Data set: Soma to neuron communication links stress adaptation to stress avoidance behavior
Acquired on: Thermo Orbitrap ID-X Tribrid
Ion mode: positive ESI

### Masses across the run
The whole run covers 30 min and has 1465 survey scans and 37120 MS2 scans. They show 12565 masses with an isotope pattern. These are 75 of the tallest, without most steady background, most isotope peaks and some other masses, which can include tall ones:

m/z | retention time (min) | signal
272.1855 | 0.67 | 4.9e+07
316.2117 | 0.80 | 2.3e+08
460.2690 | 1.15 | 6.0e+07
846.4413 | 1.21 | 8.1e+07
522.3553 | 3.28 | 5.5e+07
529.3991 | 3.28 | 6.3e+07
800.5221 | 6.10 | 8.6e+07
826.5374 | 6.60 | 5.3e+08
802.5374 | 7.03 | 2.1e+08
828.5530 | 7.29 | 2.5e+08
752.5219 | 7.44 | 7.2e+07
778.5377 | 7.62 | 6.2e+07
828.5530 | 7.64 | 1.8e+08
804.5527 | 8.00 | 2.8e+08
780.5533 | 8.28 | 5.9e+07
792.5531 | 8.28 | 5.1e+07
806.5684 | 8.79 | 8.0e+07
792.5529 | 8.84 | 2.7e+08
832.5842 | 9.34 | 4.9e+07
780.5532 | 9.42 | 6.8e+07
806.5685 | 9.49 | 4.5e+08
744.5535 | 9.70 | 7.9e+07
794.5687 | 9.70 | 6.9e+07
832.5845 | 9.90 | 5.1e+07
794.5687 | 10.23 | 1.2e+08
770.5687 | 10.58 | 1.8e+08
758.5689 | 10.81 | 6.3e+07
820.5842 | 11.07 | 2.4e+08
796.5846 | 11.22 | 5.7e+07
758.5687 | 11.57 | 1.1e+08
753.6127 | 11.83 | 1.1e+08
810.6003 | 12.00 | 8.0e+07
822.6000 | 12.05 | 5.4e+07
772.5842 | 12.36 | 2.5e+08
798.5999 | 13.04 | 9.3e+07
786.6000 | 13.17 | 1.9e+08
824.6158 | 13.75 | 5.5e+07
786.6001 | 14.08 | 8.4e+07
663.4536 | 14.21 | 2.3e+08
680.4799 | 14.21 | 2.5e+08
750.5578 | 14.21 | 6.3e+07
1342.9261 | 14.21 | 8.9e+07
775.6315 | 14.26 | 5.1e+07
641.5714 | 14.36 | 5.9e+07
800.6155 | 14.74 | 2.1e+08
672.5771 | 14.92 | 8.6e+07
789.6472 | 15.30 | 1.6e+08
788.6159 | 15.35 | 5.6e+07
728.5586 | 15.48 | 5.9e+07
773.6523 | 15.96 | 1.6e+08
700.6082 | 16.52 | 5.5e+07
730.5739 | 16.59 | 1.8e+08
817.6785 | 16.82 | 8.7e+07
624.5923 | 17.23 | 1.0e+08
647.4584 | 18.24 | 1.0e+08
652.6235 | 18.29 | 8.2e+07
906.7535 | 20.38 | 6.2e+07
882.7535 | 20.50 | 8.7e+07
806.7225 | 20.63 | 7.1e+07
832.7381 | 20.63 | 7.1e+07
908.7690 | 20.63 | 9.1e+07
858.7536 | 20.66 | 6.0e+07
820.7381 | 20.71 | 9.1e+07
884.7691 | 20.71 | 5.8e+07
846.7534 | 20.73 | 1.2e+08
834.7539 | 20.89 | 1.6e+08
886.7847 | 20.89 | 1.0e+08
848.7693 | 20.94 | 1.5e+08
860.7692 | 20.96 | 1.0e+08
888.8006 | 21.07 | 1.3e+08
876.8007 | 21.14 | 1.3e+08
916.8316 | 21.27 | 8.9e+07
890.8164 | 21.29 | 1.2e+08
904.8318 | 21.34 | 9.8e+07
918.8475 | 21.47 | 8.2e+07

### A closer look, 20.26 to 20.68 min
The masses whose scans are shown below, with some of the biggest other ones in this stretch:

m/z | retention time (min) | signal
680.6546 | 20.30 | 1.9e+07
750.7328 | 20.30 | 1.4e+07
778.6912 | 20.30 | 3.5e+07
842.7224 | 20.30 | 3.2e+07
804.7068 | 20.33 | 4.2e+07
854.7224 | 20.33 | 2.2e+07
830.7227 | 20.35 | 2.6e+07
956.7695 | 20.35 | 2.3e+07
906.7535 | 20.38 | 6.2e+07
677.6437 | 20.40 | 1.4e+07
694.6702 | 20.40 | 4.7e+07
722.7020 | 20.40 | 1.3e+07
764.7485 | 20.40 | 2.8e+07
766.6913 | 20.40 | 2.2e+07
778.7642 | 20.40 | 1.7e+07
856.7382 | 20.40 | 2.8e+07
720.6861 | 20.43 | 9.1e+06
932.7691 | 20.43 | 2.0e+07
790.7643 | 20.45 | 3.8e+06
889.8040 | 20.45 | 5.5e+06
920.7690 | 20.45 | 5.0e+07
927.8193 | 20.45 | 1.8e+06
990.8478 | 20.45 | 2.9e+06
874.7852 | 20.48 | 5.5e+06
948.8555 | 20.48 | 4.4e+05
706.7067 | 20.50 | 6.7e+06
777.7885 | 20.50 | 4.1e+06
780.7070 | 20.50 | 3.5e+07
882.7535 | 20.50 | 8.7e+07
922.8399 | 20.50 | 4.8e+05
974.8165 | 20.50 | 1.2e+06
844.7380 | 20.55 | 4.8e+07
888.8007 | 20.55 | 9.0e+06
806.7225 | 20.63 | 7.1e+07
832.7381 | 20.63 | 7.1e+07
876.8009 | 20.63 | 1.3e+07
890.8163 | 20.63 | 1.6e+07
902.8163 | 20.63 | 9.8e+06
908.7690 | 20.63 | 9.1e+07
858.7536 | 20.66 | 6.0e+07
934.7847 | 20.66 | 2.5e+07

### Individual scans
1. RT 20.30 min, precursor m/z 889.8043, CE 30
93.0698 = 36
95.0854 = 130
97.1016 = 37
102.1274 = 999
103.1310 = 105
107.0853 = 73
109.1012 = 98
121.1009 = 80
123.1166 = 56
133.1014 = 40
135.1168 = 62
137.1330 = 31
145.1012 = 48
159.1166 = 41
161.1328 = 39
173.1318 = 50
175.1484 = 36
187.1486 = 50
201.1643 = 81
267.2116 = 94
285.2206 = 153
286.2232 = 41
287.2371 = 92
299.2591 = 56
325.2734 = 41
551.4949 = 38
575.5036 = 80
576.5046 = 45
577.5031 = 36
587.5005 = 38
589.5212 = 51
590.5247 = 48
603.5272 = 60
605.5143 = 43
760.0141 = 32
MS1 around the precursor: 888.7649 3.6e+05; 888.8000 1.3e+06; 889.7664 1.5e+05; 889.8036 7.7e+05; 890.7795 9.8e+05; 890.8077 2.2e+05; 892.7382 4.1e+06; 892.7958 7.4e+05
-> Tentative composition C56H106NO6+. What was isolated is the M+1 isotope of that ion. Estimated probability 0.88.

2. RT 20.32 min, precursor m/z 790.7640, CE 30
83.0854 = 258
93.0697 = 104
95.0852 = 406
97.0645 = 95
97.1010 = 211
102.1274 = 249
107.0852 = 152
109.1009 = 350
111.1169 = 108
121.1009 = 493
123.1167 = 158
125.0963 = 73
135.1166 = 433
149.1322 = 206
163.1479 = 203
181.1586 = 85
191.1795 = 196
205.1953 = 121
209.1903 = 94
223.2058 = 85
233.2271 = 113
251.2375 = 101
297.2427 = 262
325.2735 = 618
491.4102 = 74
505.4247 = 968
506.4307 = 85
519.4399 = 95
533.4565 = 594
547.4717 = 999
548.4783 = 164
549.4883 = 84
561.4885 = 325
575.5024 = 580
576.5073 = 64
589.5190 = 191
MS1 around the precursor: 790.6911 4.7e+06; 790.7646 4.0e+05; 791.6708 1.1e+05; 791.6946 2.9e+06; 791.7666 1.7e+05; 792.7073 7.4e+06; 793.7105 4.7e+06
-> Fragments with one fitting formula: 163.1479 C12H19+, 149.1322 C11H17+, 135.1166 C10H15+, 125.0963 C8H13O+, 123.1167 C9H15+, 121.1009 C9H13+, 111.1169 C8H15+, 109.1009 C8H13+, 107.0852 C8H11+, 102.1274 C6H16N+, 97.1010 C7H13+, 97.0645 C6H9O+, 95.0852 C7H11+, 93.0697 C7H9+, 83.0854 C6H11+. The spectrum may be mixed.

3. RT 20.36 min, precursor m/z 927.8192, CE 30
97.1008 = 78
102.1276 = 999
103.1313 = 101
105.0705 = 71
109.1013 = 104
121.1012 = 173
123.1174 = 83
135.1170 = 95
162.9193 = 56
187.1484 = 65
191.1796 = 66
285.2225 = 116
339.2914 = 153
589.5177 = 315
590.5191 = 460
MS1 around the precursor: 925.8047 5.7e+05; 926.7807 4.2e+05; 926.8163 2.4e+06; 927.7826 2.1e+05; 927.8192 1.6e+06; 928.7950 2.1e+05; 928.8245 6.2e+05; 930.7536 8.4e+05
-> Tentative composition C59H108NO6+. What was isolated is the M+1 isotope of that ion. Estimated probability 0.70.

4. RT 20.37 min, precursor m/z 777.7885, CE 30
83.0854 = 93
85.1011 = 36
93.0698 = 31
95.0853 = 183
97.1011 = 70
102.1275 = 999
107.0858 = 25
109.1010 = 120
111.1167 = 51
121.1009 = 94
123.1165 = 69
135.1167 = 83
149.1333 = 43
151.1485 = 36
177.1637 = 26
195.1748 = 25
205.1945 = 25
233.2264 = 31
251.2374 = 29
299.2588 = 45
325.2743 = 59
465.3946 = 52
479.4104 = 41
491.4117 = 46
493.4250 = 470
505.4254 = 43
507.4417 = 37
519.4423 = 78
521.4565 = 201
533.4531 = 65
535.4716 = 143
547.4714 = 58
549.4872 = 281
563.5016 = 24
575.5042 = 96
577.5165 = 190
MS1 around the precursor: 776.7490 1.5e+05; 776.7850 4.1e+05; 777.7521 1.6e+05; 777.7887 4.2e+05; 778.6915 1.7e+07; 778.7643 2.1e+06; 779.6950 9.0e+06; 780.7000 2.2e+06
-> Fragments with one fitting formula: 135.1167 C10H15+, 123.1165 C9H15+, 121.1009 C9H13+, 111.1167 C8H15+, 109.1010 C8H13+, 102.1275 C6H16N+, 97.1011 C7H13+, 95.0853 C7H11+, 83.0854 C6H11+.

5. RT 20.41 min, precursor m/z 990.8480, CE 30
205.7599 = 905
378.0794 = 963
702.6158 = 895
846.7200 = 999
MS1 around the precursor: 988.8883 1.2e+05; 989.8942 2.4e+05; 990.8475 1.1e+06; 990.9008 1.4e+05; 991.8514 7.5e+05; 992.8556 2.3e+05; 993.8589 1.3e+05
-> Tentative composition C64H112NO6+. A better scan would help confirm this. Much of the strong signal is not assigned to this ion.

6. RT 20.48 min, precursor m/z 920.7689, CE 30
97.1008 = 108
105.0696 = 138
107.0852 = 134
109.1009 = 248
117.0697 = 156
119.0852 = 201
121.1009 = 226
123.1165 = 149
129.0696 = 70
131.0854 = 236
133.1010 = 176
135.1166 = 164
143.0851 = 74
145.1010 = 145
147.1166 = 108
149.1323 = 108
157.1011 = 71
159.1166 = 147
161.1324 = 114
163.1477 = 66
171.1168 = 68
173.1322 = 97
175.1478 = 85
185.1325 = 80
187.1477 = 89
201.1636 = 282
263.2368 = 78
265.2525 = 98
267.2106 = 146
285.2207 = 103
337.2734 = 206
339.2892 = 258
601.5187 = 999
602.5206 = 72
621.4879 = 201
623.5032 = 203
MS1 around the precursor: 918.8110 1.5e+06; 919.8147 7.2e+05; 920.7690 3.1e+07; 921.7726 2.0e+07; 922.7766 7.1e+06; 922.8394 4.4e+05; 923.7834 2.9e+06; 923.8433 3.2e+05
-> Level 3: TG 56:8 | C59H98O6 | [M+NH4]+.
Peak formulas, by exact mass: 97.1008 C7H13+; 105.0696 C8H9+; 107.0852 C8H11+; 109.1009 C8H13+; 117.0697 C9H9+; 119.0852 C9H11+; 121.1009 C9H13+; 123.1165 C9H15+; 129.0696 C10H9+; 131.0854 C10H11+; 133.1010 C10H13+; 135.1166 C10H15+; 143.0851 C11H11+; 145.1010 C11H13+; 147.1166 C11H15+; 149.1323 C11H17+; 157.1011 C12H13+; 159.1166 C12H15+; 161.1324 C12H17+; 163.1477 C12H19+; 171.1168 C13H15+; 173.1322 C13H17+; 175.1478 C13H19+; 185.1325 C14H17+; 187.1477 C14H19+; 201.1636 C15H21+; 263.2368 C18H31O+; 265.2525 C18H33O+; 267.2106 C20H27+; 285.2207 C20H29O+; 337.2734 C21H37O3+; 339.2892 C21H39O3+; 601.5187 C39H69O4+; 621.4879 C41H65O4+; 623.5032 C41H67O4+

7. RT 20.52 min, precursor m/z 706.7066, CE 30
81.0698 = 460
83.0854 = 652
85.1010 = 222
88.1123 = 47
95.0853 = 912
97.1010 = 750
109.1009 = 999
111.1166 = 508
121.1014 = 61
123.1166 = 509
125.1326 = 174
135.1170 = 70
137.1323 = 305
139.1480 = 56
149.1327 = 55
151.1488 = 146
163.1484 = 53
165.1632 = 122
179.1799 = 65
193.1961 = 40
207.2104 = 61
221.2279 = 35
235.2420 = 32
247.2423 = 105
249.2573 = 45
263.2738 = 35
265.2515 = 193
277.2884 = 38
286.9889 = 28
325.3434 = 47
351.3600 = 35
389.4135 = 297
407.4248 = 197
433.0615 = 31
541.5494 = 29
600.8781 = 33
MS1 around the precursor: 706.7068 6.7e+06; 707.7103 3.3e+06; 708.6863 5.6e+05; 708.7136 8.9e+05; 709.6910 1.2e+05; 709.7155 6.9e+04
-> C46H92NO3+; most likely C46H88O3 as [M+NH4]+. No structure assigned. Estimated probability 0.98.
Peak formulas, by exact mass: 81.0698 C6H9+; 83.0854 C6H11+; 85.1010 C6H13+; 95.0853 C7H11+; 97.1010 C7H13+; 109.1009 C8H13+; 111.1166 C8H15+; 121.1014 C9H13+; 123.1166 C9H15+; 125.1326 C9H17+; 135.1170 C10H15+; 137.1323 C10H17+; 139.1480 C10H19+; 149.1327 C11H17+; 151.1488 C11H19+; 163.1484 C12H19+; 165.1632 C12H21+; 179.1799 C13H23+; 207.2104 C15H27+; 247.2423 C18H31+; 249.2573 C18H33+; 265.2515 C18H33O+; 389.4135 C28H53+; 407.4248 C28H55O+

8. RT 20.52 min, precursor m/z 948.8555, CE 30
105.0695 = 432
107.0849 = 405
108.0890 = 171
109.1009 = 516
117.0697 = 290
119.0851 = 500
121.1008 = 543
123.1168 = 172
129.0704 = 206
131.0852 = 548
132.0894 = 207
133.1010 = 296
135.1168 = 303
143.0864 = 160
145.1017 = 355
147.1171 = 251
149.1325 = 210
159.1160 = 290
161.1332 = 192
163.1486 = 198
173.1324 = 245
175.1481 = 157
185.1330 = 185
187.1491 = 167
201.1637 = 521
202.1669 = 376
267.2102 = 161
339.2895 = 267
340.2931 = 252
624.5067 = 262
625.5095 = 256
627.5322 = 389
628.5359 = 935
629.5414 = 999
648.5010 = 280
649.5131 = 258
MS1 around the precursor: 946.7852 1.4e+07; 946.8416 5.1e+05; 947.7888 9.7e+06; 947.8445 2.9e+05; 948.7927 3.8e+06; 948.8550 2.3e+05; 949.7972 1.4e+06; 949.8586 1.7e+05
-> Fragments with one fitting formula: 173.1324 C13H17+, 159.1160 C12H15+, 149.1325 C11H17+, 135.1168 C10H15+, 133.1010 C10H13+, 131.0852 C10H11+, 123.1168 C9H15+, 121.1008 C9H13+, 119.0851 C9H11+, 117.0697 C9H9+, 109.1009 C8H13+, 107.0849 C8H11+, 105.0695 C8H9+. The spectrum may be mixed.

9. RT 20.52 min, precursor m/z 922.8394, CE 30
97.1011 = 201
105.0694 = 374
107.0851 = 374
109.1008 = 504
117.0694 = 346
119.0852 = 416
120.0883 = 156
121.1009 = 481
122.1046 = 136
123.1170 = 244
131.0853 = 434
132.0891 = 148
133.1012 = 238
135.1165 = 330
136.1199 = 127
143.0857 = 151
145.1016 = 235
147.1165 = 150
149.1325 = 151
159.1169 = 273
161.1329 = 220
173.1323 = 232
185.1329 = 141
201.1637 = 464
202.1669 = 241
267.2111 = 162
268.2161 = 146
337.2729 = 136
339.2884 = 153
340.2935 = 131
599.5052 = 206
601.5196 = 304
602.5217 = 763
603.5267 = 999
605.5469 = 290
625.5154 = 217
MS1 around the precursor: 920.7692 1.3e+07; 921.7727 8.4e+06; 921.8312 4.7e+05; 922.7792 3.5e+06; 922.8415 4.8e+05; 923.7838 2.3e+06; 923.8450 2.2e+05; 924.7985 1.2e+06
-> Fragments with one fitting formula: 173.1323 C13H17+, 159.1169 C12H15+, 149.1325 C11H17+, 147.1165 C11H15+, 143.0857 C11H11+, 135.1165 C10H15+, 133.1012 C10H13+, 131.0853 C10H11+, 123.1170 C9H15+, 121.1009 C9H13+, 119.0852 C9H11+, 117.0694 C9H9+, 109.1008 C8H13+, 107.0851 C8H11+, 105.0694 C8H9+, 97.1011 C7H13+. The spectrum may be mixed.

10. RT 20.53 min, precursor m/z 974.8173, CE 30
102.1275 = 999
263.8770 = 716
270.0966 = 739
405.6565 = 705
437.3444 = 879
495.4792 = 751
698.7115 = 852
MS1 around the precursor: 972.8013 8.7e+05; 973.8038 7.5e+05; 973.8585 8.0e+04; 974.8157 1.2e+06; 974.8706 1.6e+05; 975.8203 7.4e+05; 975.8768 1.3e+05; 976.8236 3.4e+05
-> Tentative composition C63H108NO6+.

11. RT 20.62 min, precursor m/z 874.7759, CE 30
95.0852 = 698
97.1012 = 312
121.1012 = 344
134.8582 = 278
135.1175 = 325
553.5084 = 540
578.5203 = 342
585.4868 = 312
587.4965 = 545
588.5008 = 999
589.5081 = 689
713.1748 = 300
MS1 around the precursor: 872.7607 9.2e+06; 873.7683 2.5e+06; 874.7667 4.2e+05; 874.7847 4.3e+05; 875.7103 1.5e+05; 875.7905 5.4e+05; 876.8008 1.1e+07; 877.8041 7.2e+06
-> Tentative composition C55H102NO6+. What was isolated is the M+2 isotope of that ion.

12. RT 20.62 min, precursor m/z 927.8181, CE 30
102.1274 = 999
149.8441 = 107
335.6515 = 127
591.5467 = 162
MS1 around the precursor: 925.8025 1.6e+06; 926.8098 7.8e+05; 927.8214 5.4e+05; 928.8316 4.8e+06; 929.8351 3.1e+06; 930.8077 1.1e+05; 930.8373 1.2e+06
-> Tentative composition C59H108NO6+. What was isolated is the M+1 isotope of that ion. Estimated probability 0.76.

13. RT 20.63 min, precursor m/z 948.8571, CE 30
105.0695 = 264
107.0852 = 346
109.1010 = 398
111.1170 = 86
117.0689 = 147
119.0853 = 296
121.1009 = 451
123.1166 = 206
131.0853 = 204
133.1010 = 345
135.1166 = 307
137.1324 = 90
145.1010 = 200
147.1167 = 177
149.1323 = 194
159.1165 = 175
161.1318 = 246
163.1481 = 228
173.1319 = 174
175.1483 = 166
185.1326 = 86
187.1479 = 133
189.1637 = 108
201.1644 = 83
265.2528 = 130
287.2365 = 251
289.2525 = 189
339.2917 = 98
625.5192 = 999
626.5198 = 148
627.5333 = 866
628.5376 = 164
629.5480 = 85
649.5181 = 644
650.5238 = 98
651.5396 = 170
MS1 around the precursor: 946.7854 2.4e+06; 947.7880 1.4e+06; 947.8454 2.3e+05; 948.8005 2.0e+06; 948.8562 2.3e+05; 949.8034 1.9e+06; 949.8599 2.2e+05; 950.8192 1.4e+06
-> Fragments with one fitting formula: 173.1319 C13H17+, 163.1481 C12H19+, 161.1318 C12H17+, 159.1165 C12H15+, 149.1323 C11H17+, 147.1167 C11H15+, 145.1010 C11H13+, 137.1324 C10H17+, 135.1166 C10H15+, 133.1010 C10H13+, 131.0853 C10H11+, 123.1166 C9H15+, 121.1009 C9H13+, 119.0853 C9H11+, 111.1170 C8H15+, 109.1010 C8H13+, 107.0852 C8H11+, 105.0695 C8H9+. The spectrum may be mixed.

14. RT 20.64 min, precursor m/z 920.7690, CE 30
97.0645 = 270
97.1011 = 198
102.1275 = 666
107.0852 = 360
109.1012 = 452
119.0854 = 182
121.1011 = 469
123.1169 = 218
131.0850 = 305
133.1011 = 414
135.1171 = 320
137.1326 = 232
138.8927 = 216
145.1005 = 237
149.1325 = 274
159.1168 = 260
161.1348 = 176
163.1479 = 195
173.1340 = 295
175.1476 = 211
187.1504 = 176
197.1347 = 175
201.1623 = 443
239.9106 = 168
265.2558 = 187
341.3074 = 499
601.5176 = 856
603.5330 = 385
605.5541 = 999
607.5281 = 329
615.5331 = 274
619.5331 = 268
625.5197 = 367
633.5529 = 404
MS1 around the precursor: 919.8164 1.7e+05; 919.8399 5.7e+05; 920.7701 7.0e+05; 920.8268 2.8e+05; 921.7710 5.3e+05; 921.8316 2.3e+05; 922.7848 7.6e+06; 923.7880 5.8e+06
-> Tentative composition C59H102NO6+. Estimated probability 0.82. Likely class: Glycerolipids.
Peak formulas, by exact mass: 97.0645 C6H9O+; 97.1011 C7H13+; 107.0852 C8H11+; 109.1012 C8H13+; 119.0854 C9H11+; 121.1011 C9H13+; 123.1169 C9H15+; 131.0850 C10H11+; 133.1011 C10H13+; 135.1171 C10H15+; 137.1326 C10H17+; 145.1005 C11H13+; 149.1325 C11H17+; 159.1168 C12H15+; 163.1479 C12H19+; 175.1476 C13H19+; 201.1623 C15H21+; 341.3074 C24H39N+•; 601.5176 C39H69O4+; 603.5330 C39H71O4+; 607.5281 C38H71O5+; 615.5331 C40H71O4+

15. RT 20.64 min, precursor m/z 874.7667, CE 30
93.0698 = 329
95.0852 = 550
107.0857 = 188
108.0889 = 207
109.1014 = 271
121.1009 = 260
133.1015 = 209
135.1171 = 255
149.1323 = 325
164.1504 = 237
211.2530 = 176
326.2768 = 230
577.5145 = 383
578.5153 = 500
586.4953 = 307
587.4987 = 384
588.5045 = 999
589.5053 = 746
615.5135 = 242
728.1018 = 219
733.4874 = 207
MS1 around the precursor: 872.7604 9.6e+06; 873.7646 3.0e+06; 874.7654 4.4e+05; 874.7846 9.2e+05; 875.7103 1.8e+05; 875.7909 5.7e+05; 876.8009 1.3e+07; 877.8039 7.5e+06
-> Fragments with one fitting formula: 149.1323 C11H17+, 121.1009 C9H13+, 109.1014 C8H13+, 107.0857 C8H11+, 95.0852 C7H11+, 93.0698 C7H9+. The spectrum may be mixed.

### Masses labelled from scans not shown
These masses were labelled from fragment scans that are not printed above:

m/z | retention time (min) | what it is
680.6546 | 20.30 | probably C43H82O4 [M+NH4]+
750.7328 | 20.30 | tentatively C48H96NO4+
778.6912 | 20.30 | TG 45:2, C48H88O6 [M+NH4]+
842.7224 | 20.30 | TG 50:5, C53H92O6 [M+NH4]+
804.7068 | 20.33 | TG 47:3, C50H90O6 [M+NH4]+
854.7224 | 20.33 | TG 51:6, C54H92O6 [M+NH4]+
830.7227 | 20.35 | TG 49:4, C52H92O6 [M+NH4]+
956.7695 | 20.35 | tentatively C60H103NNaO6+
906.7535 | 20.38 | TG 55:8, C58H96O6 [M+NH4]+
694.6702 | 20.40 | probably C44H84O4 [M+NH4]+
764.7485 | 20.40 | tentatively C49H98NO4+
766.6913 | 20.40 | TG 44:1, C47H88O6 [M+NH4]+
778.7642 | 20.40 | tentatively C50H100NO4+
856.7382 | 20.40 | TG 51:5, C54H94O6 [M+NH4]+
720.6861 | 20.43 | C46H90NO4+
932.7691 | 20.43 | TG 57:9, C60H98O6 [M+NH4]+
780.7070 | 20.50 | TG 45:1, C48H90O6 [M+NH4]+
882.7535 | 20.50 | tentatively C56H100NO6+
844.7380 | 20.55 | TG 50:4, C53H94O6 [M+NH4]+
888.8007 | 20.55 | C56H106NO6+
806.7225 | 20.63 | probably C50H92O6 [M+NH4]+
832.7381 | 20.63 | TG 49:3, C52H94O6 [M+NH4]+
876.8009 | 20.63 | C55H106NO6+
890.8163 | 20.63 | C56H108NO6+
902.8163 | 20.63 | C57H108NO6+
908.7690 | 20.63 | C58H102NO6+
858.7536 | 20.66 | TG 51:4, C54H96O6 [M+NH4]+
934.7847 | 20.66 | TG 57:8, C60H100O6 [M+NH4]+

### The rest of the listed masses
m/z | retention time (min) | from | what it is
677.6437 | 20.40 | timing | probably [M+H]+ of the molecule that gives 694.6702 (C44H84O4)
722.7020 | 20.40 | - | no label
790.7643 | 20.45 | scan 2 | no label
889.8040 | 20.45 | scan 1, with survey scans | probably an isotope peak of 888.8007
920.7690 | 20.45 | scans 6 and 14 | TG 56:8, C59H98O6 [M+NH4]+
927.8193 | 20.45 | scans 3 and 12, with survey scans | probably an isotope peak of 926.8159
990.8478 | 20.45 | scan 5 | tentatively C64H112NO6+ (the spectrum may be mixed)
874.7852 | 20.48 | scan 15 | no label
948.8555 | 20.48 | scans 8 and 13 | no label
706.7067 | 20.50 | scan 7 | probably C46H88O3 [M+NH4]+
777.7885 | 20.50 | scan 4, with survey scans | probably an isotope peak of 776.7850
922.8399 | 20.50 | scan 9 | no label
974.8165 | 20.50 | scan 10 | tentatively C63H108NO6+

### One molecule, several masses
- At 20.40 min, 2 masses probably come from one molecule, C44H84O4: 694.6702 [M+NH4]+ and 677.6437 [M+H]+.